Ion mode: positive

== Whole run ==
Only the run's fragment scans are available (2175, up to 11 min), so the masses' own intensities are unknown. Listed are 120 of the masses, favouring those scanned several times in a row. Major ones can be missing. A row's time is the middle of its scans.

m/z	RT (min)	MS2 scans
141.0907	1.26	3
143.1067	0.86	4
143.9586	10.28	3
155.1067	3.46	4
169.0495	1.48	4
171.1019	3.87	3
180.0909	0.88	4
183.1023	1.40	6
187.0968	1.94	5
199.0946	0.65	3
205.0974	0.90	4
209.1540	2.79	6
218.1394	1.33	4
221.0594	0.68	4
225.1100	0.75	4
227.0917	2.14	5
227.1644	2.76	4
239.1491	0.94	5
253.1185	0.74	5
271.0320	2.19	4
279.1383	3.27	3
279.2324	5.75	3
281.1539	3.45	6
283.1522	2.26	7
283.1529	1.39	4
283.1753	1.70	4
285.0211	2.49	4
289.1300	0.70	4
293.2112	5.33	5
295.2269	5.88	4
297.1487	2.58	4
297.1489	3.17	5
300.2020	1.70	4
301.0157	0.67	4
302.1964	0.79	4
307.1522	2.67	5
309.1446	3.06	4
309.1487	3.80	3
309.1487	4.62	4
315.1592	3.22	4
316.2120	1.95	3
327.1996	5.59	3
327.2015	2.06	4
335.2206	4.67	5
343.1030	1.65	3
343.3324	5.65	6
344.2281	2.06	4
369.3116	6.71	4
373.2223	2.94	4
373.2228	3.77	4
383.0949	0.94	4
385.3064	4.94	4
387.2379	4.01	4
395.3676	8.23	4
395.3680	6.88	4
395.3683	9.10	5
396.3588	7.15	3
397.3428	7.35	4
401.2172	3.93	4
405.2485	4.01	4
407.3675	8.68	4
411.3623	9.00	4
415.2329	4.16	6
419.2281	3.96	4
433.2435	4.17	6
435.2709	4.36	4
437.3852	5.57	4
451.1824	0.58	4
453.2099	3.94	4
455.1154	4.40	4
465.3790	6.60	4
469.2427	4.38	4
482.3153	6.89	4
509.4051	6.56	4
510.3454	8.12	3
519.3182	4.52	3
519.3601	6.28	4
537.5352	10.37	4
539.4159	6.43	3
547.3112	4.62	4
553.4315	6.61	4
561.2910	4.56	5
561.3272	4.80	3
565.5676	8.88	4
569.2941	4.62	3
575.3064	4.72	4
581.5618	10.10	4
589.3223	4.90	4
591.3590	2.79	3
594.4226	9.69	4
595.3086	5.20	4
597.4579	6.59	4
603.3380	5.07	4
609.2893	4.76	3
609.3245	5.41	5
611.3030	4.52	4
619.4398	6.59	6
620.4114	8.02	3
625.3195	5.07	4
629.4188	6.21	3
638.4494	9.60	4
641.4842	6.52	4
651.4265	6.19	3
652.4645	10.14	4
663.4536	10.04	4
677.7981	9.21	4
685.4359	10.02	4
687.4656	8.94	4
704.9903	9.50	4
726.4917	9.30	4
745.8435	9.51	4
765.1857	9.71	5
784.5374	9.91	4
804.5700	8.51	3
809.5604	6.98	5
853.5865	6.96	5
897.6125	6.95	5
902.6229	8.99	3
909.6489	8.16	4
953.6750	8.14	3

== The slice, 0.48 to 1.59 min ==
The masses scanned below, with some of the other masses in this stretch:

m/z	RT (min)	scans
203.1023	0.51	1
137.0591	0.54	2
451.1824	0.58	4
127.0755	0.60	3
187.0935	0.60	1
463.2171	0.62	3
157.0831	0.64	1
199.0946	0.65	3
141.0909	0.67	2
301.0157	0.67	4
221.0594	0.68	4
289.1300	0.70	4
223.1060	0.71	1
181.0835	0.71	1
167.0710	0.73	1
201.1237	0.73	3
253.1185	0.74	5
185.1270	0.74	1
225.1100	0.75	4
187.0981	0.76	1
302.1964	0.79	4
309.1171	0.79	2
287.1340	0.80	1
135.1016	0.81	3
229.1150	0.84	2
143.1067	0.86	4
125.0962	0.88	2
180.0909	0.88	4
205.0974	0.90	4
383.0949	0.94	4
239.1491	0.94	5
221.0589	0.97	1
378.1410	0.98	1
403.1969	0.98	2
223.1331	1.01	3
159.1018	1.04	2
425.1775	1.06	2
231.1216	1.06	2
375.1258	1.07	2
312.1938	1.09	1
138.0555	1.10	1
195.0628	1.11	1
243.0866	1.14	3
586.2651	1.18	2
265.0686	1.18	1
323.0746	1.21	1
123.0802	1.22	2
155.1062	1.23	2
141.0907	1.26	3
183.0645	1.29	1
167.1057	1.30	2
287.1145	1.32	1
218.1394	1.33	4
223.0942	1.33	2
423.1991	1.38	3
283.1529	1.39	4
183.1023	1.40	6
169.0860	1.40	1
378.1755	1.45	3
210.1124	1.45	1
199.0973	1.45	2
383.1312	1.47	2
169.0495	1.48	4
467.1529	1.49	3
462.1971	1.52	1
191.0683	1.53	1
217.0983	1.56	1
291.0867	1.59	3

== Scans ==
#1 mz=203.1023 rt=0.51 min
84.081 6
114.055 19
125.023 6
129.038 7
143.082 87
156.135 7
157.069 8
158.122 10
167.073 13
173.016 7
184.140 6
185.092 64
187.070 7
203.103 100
Precursor loses H2O to 185.092, C2H4O2 to 143.082. Tentative formulas, best first: C8H15N2O4+ 0.74. Top candidate: [M+H]+ of C8H14N2O4. If C8H15N2O4+: peaks explained: 185.092 C8H13N2O3+, 143.082 C6H11N2O2+, 125.023 C6H5O3+, 114.055 C5H8NO2+, 84.081 C5H10N+.

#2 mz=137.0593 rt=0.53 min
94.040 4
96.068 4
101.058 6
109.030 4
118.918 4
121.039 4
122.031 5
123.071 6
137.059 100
Ion formula probably C8H9O2+. This scan alone may not settle the call.

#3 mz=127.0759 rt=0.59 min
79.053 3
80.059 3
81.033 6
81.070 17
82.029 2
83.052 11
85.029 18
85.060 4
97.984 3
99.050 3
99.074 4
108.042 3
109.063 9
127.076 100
Ion formula probably C7H11O2+. This scan alone may not settle the call.

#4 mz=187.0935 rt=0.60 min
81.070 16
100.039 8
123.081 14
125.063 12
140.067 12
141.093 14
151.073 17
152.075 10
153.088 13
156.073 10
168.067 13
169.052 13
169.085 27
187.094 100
Precursor loses 2 H2O to 151.073.

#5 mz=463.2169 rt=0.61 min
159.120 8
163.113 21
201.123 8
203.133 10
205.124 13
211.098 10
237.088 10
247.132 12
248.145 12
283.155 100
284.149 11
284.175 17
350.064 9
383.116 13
Ion formula probably C21H35O11+. This scan alone may not settle the call. Estimated probability 0.81.
Peaks: 283.155: C15H23O5+; 205.124: C13H17O2+; 163.113: C11H15O+

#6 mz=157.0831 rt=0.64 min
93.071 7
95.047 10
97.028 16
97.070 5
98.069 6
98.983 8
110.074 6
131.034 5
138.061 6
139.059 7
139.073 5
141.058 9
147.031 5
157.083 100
Precursor loses H2O to 139.073.

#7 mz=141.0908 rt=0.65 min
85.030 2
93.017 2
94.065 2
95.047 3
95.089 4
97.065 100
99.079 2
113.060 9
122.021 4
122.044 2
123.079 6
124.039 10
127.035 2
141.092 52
Composition C8H13O2+; not identified further. This scan alone may not settle the call. Estimated probability 0.95.
Peaks: 141.092: C8H13O2+ (precursor); 113.060: C6H9O2+ (loss of C2H4); 97.065: C6H9O+ (loss of C2H4O)

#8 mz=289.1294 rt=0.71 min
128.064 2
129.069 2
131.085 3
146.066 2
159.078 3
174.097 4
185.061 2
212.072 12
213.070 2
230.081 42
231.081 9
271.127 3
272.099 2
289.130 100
Likely formula C14H16N4O3 ([M+H]+, ion C14H17N4O3+). This scan alone may not settle the call. Estimated probability 0.71.
Peaks: 289.130: C14H17N4O3+ (precursor); 230.081: C13H12NO3+ (loss of CH5N3); 212.072: C13H10NO2+ (loss of CH7N3O); 159.078: C6H11N2O3+; 131.085: C10H11+

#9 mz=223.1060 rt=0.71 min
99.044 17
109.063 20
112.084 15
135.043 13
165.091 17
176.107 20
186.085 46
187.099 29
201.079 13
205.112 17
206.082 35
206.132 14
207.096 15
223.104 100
Ion formula probably C9H16N2NaO3+. Another ion of the same compound would help confirm this.

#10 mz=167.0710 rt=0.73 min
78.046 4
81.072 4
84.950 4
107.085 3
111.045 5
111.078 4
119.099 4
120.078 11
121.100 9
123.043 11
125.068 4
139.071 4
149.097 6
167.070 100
Ion formula probably C9H11O3+. This scan alone may not settle the call.

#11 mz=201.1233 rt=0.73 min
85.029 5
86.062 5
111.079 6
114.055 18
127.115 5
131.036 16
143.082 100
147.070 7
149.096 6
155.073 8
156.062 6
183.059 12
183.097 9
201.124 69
Ion formula probably C9H17N2O3+. Estimated probability 0.57.
Peaks: 201.124: C9H17N2O3+ (precursor); 143.082: C6H11N2O2+ (loss of C3H6O); 114.055: C5H8NO2+ (loss of C4H9NO); 85.029: C4H5O2+

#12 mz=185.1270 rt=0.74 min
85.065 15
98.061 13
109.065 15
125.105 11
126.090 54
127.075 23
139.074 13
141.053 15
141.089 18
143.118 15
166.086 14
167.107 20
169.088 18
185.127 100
Precursor loses C2H4O2 to 125.105. Small ions: 143.118 C7H15N2O+, 127.075 C7H11O2+, 109.065 C7H9O+.

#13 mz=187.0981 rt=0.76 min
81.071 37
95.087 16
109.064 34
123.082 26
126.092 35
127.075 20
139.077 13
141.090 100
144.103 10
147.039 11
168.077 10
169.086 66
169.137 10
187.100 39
Precursor loses CH2O2 + H2O to 123.082. Small ions: 126.092 C7H12NO+.

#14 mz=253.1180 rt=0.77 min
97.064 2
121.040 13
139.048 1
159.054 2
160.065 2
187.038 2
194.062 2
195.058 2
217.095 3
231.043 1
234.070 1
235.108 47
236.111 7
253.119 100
Likely formula C12H16N2O4 ([M+H]+, ion C12H17N2O4+). This scan alone may not settle the call. Estimated probability 0.82.
Peaks: 253.119: C12H17N2O4+ (precursor); 235.108: C12H15N2O3+ (loss of H2O); 121.040: C6H5N2O+

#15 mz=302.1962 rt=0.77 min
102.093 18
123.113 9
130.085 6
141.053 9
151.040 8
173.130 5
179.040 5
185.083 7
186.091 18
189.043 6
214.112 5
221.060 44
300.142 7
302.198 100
Composition C15H28NO5+; not identified further. This scan alone may not settle the call.

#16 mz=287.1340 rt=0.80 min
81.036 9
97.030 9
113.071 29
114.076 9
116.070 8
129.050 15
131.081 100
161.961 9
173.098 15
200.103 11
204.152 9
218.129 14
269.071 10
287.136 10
Small ions: 116.070 C5H10NO2+, 113.071 C5H9N2O+.

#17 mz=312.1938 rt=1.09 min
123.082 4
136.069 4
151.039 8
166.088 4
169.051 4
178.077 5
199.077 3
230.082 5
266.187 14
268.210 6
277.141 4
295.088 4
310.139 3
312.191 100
Small ions: 169.051 C9H5N4+.

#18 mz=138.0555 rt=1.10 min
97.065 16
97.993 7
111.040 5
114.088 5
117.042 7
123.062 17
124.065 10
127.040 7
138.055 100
Composition C7H8NO2+; not identified further. This scan alone may not settle the call.

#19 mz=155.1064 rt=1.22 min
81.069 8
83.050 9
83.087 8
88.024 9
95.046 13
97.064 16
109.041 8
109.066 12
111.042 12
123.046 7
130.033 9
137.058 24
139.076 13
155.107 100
Ion formula probably C9H15O2+.

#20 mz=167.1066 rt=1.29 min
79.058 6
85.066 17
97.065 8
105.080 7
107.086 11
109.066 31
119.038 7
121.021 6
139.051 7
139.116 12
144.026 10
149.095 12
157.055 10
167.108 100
Composition C10H15O2+; not identified further.

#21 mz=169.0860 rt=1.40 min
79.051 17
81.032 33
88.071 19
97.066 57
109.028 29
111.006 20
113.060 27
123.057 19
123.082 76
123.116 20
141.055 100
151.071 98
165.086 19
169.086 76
Likely formula C9H12O3 ([M+H]+, ion C9H13O3+).

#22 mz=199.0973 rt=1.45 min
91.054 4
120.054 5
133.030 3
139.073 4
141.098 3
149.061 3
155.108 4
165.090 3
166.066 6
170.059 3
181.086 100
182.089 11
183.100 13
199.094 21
Ion formula probably C10H15O4+. This scan alone may not settle the call. Estimated probability 0.72.
Peaks: 181.086: C10H13O3+ (loss of H2O); 91.054: C7H7+

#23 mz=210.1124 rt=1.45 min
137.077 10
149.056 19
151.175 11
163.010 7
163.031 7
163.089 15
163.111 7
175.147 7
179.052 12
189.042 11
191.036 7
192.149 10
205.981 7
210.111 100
Not annotated.

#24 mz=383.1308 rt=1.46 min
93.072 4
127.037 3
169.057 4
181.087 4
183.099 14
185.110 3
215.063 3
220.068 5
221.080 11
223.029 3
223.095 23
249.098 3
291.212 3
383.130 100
Ion formula probably C16H24NaO9+. This scan alone may not settle the call. Estimated probability 0.81.
Peaks: 383.130: C16H24NaO9+ (precursor); 223.095: C10H16NaO4+; 221.080: C12H13O4+; 183.099: C8H16NaO3+; 127.037: C4H8NaO3+
Candidates for C16H24O9 [M+Na]+, with the chance of each: Deoxyloganic acid (Not validated), CC1CCC2C(C(=O)O)=COC(OC3OC(CO)C(O)C(O)C3O)C12 0.10; something else 0.90

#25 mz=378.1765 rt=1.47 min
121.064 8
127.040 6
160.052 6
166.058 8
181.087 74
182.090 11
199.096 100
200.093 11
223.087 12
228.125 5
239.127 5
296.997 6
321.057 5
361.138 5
Ion formula probably C16H28NO9+. This scan alone may not settle the call.

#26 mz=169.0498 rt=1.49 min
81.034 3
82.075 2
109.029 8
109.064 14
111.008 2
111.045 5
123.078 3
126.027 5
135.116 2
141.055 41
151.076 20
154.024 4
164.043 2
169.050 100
Likely formula C8H8O4 ([M+H]+, ion C8H9O4+). This scan alone may not settle the call. Estimated probability 0.91.
Peaks: 169.050: C8H9O4+ (precursor); 141.055: C7H9O3+ (loss of CO); 111.008: C5H3O3+ (loss of C3H6O); 109.029: C6H5O2+ (loss of C2H4O2); 81.034: C5H5O+ (loss of C3H4O3)
Candidates for C8H8O4 [M+H]+, with the chance of each: 2,6-Dimethoxyquinone, COC1=CC(=O)C=C(OC)C1=O 0.16; 2,5-Dimethoxy-1,4-benzoquinone, COC1=CC(=O)C(OC)=CC1=O 0.12; 4,5-dimethoxycyclohexa-3,5-diene-1,2-dione, COC1=CC(=O)C(=O)C=C1OC 0.05; 3,5-dimethoxycyclohexa-3,5-diene-1,2-dione, COC1=CC(=O)C(=O)C(OC)=C1 0.03; something else 0.64

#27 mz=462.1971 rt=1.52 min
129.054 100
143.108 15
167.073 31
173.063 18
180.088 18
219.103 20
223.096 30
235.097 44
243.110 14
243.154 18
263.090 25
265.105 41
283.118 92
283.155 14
Ion formula probably C20H32NO11+. Estimated probability 0.59.
Peaks: 283.155: C15H23O5+; 283.118: C14H19O6+; 243.110: C11H17NO5+•; 235.097: C13H15O4+; 219.103: C13H15O3+; 180.088: C6H14NO5+; 167.073: C12H9N+•; 129.054: C6H9O3+

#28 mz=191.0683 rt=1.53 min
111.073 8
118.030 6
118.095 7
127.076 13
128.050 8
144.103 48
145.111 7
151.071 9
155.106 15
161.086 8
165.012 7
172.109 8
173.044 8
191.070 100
Not annotated.

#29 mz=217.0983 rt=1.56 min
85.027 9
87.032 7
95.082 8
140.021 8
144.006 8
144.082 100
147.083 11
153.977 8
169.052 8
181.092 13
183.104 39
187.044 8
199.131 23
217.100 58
Not annotated.

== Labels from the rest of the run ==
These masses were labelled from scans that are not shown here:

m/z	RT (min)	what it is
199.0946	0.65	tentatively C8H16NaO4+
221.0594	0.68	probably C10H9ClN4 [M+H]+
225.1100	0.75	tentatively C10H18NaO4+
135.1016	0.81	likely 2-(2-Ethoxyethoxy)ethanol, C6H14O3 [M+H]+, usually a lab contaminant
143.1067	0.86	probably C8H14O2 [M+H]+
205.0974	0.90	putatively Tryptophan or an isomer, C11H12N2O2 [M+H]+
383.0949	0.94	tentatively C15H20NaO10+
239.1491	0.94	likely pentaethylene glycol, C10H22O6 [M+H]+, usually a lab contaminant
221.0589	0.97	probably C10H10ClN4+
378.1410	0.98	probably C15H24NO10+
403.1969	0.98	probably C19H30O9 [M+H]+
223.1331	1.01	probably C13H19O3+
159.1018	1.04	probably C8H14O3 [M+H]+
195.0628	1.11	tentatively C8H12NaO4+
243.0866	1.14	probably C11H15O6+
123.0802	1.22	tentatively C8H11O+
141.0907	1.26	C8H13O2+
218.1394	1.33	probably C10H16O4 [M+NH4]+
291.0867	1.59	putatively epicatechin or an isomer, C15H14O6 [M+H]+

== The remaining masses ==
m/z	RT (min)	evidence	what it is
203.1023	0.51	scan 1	no label
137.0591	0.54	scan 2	tentatively C8H9O2+
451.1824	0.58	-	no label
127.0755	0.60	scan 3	tentatively C7H11O2+
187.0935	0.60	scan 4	no label
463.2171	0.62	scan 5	tentatively C21H35O11+
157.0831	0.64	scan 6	no label
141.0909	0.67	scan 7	probably C8H13O2+
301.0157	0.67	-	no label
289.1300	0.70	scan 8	probably C14H16N4O3 [M+H]+
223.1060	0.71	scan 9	tentatively C9H16N2NaO3+
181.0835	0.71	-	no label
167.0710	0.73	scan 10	tentatively C9H11O3+
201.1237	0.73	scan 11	tentatively C9H17N2O3+
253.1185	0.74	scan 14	probably C12H16N2O4 [M+H]+
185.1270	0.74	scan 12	no label
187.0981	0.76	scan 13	no label
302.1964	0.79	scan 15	probably C15H28NO5+
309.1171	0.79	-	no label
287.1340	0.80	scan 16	no label
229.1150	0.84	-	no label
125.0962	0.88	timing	probably [M+H-H2O]+ of the molecule that gives 143.1067 (C8H14O2)
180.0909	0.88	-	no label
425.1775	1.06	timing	probably [M+Na]+ of the molecule that gives 403.1969 (C19H30O9)
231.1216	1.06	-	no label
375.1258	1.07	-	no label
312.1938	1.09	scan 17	no label
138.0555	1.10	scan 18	probably C7H8NO2+
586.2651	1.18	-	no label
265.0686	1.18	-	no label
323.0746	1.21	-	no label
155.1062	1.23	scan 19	tentatively C9H15O2+
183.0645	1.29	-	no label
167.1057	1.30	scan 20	probably C10H15O2+
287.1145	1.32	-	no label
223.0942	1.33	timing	probably [M+Na]+ of the molecule that gives 218.1394 (C10H16O4)
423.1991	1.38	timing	probably [2M+Na]+ of the molecule that gives 218.1394 (C10H16O4)
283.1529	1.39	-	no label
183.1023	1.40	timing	probably [M+H-H2O]+ of the molecule that gives 218.1394 (C10H16O4)
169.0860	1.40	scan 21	probably C9H12O3 [M+H]+
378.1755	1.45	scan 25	tentatively C16H28NO9+
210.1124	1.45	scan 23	no label
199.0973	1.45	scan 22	tentatively C10H15O4+
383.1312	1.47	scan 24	tentatively C16H24NaO9+
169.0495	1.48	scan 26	probably C8H8O4 [M+H]+
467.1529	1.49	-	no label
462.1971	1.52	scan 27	tentatively C20H32NO11+
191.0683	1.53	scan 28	no label
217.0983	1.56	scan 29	no label

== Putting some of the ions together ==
- At 0.86 min, 2 masses probably come from one molecule, C8H14O2: 143.1067 [M+H]+ and 125.0962 [M+H-H2O]+.
- At 0.98 min, 2 masses probably come from one molecule, C19H30O9: 403.1969 [M+H]+ and 425.1775 [M+Na]+.
- At 1.33 min, 4 masses probably come from one molecule, C10H16O4: 218.1394 [M+NH4]+, 223.0942 [M+Na]+, 183.1023 [M+H-H2O]+ and 423.1991 [2M+Na]+.